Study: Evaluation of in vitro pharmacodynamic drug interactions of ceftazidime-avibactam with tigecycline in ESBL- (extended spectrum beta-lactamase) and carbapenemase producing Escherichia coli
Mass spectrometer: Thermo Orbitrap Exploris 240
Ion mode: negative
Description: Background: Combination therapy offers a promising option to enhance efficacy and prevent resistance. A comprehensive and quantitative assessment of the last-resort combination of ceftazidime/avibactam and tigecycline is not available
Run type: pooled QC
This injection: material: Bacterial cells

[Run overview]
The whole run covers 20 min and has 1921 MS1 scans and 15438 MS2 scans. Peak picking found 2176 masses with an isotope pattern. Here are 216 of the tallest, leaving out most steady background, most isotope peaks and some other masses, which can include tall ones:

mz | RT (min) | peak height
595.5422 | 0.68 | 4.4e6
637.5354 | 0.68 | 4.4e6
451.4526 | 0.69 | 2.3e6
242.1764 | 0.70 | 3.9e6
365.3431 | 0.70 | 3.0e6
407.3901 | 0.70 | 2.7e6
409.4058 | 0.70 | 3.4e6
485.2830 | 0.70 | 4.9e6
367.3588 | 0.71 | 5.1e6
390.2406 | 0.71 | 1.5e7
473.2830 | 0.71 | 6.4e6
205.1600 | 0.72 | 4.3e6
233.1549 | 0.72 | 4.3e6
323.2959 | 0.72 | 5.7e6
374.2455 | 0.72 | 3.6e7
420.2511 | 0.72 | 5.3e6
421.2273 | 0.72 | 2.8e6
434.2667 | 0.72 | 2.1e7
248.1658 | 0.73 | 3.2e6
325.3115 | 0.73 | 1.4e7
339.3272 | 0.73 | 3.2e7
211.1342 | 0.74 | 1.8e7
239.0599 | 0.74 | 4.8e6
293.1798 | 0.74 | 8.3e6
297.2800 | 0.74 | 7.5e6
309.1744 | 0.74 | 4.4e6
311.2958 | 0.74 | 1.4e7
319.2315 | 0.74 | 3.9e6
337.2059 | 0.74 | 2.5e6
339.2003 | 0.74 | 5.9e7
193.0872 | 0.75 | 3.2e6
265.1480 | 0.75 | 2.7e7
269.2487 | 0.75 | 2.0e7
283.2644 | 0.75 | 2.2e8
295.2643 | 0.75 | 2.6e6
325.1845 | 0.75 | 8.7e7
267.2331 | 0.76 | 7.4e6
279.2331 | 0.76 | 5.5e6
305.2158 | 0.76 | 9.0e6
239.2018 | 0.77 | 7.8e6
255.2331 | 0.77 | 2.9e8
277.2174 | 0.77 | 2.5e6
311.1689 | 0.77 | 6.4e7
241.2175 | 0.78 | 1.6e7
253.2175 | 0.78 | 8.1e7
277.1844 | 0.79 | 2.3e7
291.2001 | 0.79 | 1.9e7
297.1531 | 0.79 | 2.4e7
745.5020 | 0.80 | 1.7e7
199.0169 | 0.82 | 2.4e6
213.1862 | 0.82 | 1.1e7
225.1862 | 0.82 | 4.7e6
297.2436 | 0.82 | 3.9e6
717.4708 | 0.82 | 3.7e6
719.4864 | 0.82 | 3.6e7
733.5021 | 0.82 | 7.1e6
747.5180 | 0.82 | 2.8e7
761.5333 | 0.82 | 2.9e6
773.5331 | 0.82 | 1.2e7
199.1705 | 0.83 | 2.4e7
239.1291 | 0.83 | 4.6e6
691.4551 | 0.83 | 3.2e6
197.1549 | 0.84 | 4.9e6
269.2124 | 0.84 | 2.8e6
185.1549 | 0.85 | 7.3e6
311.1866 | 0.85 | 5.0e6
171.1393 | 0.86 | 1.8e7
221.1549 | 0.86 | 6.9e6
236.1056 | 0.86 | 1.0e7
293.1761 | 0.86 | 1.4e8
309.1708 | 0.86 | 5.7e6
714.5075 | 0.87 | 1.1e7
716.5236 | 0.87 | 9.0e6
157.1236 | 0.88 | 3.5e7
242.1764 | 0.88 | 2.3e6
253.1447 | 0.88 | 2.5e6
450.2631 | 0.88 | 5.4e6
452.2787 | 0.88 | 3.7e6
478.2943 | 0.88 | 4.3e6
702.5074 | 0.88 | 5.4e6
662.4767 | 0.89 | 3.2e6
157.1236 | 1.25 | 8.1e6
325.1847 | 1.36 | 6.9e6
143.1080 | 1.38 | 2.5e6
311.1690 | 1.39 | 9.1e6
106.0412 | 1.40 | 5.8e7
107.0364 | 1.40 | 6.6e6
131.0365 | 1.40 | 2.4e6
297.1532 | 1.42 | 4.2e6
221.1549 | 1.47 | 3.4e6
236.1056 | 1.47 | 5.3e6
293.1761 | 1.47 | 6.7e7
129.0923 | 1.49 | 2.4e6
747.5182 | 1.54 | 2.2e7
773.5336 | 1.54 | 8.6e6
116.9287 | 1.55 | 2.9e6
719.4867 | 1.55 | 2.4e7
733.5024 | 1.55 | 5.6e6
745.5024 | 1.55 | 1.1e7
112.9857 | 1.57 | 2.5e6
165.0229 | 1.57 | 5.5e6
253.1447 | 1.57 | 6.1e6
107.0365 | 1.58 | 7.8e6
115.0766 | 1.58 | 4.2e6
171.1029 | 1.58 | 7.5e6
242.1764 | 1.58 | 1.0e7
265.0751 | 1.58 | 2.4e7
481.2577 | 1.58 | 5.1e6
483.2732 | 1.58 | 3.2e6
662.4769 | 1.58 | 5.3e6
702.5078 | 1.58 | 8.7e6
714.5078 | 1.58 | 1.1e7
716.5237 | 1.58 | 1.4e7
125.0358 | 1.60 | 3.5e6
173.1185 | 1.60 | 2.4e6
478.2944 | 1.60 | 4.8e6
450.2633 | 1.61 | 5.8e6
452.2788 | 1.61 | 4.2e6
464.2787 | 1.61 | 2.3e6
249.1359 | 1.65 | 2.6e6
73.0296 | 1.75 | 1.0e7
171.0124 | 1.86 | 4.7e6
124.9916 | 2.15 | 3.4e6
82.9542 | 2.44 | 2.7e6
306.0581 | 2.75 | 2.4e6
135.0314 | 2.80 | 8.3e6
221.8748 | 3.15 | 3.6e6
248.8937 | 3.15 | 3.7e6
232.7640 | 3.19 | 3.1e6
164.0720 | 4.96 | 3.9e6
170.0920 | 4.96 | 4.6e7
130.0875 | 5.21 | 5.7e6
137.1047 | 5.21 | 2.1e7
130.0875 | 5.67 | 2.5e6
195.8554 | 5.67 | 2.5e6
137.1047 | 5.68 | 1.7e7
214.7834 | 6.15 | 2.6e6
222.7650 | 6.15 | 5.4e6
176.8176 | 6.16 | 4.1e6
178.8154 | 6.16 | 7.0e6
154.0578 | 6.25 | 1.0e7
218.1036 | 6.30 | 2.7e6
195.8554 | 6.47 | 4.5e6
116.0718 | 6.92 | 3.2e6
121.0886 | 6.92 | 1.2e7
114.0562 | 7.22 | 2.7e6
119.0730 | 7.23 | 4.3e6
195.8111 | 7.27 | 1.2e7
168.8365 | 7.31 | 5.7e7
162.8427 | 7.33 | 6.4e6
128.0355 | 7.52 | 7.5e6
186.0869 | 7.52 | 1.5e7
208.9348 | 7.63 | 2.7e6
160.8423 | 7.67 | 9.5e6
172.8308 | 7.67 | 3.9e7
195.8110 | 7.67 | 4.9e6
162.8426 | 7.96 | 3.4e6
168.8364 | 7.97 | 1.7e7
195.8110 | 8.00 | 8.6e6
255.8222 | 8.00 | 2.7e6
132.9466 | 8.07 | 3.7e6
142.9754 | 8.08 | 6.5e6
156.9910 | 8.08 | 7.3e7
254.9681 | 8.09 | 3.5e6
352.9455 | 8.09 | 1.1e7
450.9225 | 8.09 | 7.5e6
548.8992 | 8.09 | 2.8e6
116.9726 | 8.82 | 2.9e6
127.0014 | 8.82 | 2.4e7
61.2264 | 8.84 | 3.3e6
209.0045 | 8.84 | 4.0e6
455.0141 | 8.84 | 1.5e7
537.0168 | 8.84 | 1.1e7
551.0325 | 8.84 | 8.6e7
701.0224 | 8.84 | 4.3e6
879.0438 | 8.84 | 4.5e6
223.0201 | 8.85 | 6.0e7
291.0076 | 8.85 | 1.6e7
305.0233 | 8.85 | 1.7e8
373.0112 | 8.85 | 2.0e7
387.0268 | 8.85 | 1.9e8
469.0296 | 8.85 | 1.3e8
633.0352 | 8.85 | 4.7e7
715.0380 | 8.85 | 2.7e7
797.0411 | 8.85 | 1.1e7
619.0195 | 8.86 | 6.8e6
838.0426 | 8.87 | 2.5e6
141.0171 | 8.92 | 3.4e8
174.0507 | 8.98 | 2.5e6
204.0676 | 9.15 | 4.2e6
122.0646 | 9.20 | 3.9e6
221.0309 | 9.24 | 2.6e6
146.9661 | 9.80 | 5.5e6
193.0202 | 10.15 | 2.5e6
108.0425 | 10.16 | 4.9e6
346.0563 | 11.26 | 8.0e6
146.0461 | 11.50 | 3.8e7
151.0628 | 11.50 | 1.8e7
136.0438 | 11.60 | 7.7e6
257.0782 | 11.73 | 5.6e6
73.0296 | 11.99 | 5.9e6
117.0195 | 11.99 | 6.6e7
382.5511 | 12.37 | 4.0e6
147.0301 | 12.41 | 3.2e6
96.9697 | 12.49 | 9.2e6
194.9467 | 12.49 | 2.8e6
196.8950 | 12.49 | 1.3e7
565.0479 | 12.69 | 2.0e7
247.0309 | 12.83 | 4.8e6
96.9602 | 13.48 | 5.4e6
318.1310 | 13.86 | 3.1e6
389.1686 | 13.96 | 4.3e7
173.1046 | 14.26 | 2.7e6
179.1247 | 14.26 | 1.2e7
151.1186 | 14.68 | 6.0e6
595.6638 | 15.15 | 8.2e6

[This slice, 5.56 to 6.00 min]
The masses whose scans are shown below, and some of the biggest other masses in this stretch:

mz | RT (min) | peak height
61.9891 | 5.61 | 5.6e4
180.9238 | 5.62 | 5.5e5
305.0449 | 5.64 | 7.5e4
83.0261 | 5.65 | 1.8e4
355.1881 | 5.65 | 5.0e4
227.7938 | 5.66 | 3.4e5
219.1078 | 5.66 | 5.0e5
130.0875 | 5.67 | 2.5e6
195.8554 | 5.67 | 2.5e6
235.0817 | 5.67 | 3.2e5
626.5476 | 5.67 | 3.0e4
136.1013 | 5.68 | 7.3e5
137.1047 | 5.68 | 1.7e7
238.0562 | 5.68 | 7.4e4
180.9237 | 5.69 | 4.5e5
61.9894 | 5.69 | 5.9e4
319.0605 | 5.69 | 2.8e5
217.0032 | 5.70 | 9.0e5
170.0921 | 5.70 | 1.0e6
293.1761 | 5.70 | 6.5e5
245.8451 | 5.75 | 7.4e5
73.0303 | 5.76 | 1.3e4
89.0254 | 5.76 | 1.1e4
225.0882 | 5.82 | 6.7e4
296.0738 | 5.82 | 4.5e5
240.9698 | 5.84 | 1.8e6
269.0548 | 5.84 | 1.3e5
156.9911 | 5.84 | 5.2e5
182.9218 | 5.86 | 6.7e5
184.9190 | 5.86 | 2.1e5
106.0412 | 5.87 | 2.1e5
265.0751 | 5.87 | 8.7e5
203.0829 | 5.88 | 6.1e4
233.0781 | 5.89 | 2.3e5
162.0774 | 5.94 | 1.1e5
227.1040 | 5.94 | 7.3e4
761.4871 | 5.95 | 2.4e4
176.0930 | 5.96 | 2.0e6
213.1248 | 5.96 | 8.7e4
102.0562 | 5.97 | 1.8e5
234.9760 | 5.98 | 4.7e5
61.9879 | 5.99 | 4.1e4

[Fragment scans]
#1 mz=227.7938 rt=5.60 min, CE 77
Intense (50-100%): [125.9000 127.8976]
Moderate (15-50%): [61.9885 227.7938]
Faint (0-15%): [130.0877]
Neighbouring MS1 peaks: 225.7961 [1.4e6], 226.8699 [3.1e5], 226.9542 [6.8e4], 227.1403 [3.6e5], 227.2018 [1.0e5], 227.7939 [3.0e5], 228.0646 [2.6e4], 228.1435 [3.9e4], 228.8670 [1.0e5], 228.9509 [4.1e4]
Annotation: Likely inorganic or metal-containing ion. (p = 0.80)

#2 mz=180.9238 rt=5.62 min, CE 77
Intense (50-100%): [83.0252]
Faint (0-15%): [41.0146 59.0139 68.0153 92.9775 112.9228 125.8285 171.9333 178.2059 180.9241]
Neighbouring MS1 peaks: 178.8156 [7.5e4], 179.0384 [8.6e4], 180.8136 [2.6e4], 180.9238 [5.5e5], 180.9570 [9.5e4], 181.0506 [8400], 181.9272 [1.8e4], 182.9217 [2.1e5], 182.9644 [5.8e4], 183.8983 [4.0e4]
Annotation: Formula: undetermined. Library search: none.

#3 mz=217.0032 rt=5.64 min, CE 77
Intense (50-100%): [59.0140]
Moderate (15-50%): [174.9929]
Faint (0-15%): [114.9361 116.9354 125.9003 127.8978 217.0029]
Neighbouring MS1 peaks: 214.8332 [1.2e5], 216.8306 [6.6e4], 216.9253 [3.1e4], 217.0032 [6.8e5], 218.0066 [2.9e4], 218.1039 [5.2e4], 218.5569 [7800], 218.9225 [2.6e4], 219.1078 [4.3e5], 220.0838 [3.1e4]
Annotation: Neutral losses: C2H2O to 174.9929. Tentative formulas, best first: C4H11O6P2-, score 0.21. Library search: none.

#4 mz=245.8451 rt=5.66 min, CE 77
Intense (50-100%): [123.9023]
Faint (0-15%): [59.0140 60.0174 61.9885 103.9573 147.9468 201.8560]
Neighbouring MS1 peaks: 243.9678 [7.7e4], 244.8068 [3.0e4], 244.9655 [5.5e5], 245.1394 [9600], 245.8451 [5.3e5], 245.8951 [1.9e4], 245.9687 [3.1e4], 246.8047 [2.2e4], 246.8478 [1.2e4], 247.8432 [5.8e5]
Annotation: Likely inorganic or metal-containing ion. (p = 0.80)

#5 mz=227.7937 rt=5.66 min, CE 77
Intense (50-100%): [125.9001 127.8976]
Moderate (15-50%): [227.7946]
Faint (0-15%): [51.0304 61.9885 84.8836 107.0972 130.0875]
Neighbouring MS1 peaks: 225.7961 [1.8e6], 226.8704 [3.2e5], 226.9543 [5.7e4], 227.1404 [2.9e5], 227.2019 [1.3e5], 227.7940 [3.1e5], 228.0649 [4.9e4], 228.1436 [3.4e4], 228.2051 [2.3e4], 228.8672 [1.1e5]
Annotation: Likely inorganic or metal-containing ion. (p = 0.80)

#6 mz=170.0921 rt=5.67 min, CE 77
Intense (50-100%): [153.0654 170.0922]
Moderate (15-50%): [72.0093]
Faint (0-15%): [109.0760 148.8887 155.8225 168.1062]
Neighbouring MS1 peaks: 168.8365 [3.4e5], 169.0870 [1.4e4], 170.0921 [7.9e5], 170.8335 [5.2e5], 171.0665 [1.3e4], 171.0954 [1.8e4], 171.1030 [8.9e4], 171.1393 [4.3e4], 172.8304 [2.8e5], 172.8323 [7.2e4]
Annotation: Neutral losses: NH3 to 153.0654. Formula: undetermined. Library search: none.

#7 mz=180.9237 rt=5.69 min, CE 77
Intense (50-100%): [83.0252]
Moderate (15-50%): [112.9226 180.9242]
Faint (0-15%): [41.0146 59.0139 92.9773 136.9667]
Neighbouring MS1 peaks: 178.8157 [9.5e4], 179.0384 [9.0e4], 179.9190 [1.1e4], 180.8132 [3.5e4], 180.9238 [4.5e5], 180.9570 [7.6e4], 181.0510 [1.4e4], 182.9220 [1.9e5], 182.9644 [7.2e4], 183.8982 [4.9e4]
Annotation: Formula: undetermined. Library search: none.

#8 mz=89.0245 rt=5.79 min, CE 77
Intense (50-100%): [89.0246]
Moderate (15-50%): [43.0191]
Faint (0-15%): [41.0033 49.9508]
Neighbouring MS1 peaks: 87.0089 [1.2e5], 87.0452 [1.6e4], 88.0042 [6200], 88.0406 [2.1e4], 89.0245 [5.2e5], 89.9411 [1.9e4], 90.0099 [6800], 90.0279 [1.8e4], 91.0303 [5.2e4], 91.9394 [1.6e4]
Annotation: The ion is C3H5O3-. (p = 1.00).
Annotated peaks:
41.0033 = C2HO- (loss of CH4O2)
43.0191 = C2H3O- (loss of CH2O2)
89.0246 = precursor

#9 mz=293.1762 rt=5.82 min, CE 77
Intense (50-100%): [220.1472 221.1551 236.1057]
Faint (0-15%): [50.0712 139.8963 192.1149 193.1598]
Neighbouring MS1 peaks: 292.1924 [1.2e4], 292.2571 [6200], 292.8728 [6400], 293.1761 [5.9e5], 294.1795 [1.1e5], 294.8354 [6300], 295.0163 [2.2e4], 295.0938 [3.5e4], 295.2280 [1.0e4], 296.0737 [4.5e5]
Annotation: C17H25O4- fits the precursor's mass; [M+CH3COO]- of C15H22O2. Structure not assigned.
Annotated peaks:
193.1598 = C13H21O- (loss of C4H4O3)
220.1472 = C14H20O2-•
221.1551 = C14H21O2- (loss of C3H4O2)
236.1057 = C13H16O4-•

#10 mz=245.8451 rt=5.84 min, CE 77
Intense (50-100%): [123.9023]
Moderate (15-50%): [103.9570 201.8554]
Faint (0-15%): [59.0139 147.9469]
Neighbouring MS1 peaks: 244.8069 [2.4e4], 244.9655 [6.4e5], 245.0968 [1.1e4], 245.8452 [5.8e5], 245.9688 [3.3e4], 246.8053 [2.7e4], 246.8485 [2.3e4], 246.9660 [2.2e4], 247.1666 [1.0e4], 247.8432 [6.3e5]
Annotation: Likely inorganic or metal-containing ion. (p = 0.80)

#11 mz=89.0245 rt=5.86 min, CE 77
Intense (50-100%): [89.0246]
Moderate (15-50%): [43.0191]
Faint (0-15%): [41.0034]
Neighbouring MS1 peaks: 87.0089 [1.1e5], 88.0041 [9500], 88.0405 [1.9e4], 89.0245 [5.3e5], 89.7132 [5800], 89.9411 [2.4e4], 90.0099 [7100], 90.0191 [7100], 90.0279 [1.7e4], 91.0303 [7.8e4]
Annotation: The ion is C3H5O3-. (p = 1.00).
Annotated peaks:
41.0034 = C2HO- (loss of CH4O2)
43.0191 = C2H3O- (loss of CH2O2)
89.0246 = precursor

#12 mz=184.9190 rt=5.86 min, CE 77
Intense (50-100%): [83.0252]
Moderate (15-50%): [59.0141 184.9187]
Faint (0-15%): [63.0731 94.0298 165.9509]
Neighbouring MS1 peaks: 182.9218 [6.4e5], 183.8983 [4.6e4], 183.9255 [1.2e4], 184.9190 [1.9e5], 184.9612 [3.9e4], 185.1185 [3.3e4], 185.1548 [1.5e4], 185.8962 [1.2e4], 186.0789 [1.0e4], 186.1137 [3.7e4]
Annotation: Formula: undetermined. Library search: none.

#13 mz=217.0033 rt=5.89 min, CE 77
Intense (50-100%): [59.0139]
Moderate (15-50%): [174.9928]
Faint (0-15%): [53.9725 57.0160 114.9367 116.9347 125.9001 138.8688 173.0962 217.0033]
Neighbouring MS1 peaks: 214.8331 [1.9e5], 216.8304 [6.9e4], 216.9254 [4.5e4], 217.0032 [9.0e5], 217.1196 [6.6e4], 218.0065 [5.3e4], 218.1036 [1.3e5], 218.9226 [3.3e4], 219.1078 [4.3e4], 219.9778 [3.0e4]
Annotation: Tentative composition C4H9O8S-. This ion alone may not settle the call. (p = 0.65).
Annotated peaks:
59.0139 = C2H3O2- (loss of C2H6O6S)
174.9928 = C2H7O7S- (loss of C2H2O)
217.0033 = precursor

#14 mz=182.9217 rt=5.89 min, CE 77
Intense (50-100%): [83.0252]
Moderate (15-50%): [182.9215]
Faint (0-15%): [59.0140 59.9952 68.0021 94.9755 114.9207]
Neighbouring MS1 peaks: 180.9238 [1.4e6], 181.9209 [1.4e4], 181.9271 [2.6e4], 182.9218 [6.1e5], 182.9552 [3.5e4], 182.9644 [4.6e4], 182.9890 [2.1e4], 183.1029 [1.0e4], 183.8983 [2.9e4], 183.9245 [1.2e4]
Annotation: Formula: undetermined. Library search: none.

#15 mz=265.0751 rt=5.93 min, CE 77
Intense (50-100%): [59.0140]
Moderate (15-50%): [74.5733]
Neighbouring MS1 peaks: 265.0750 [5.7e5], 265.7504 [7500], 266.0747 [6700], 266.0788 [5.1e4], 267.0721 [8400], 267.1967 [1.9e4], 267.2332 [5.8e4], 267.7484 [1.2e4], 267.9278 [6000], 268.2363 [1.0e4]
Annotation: The ion is C10H17O6S-. A better scan would help confirm this. (p = 0.92).
Annotated peaks:
59.0140 = C2H3O2-

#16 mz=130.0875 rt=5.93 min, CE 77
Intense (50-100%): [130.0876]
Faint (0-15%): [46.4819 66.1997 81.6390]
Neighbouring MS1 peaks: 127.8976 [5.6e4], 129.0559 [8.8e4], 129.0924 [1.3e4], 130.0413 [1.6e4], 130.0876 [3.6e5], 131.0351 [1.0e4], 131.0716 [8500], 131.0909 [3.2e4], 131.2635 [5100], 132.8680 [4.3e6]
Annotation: The ion is C6H12NO2-. A better scan would help confirm this.

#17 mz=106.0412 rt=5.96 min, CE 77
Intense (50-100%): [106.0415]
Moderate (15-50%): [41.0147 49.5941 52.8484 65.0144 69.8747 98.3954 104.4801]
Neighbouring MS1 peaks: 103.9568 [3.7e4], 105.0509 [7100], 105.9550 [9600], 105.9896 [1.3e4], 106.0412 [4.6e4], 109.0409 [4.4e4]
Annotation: C5H4N3-; most likely C5H5N3 as [M-H]-. No structure assigned.

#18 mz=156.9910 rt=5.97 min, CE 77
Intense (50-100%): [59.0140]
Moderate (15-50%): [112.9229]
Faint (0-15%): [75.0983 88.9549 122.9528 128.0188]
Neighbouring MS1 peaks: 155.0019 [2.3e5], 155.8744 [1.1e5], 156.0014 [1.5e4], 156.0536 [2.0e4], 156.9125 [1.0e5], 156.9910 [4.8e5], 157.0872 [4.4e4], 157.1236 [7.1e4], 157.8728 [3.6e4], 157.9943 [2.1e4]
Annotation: Neutral losses: H3PO4 to 59.0140. Formula: undetermined. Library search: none.

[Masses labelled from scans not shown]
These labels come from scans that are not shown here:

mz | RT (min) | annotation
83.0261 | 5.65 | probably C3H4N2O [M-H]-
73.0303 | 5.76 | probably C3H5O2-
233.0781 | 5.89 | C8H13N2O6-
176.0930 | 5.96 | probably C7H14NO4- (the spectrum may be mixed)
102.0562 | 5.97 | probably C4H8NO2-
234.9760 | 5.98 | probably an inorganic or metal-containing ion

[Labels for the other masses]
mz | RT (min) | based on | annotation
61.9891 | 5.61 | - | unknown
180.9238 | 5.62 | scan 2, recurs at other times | unknown (perhaps background, or a peak's tail)
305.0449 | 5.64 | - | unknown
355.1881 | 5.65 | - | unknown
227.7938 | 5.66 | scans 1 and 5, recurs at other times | probably an inorganic or metal-containing ion (perhaps background, or a peak's tail)
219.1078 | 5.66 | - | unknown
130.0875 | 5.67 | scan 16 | probably C6H12NO2-
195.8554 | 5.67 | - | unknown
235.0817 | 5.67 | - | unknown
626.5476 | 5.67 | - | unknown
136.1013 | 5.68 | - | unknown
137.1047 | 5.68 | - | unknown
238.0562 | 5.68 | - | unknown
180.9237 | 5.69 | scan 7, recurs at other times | unknown (perhaps background, or a peak's tail)
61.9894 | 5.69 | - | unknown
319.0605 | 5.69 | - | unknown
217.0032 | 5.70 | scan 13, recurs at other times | tentatively C4H9O8S- (perhaps background, or a peak's tail)
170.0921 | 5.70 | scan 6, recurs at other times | unknown (perhaps background, or a peak's tail)
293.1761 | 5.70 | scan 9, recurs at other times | probably C15H22O2 [M+CH3COO]- (perhaps background, or a peak's tail)
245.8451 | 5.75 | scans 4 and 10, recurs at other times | probably an inorganic or metal-containing ion (perhaps background, or a peak's tail)
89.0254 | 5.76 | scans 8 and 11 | C3H5O3-
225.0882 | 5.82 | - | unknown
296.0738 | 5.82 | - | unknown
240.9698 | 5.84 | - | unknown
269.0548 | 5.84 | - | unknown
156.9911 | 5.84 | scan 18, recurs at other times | unknown (perhaps background, or a peak's tail)
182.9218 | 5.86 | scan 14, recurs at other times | unknown (perhaps background, or a peak's tail)
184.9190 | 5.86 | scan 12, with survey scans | probably an isotope peak of 182.9218
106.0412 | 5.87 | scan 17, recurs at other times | probably C5H5N3 [M-H]- (perhaps background, or a peak's tail)
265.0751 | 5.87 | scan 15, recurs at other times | probably C10H17O6S- (perhaps background, or a peak's tail)
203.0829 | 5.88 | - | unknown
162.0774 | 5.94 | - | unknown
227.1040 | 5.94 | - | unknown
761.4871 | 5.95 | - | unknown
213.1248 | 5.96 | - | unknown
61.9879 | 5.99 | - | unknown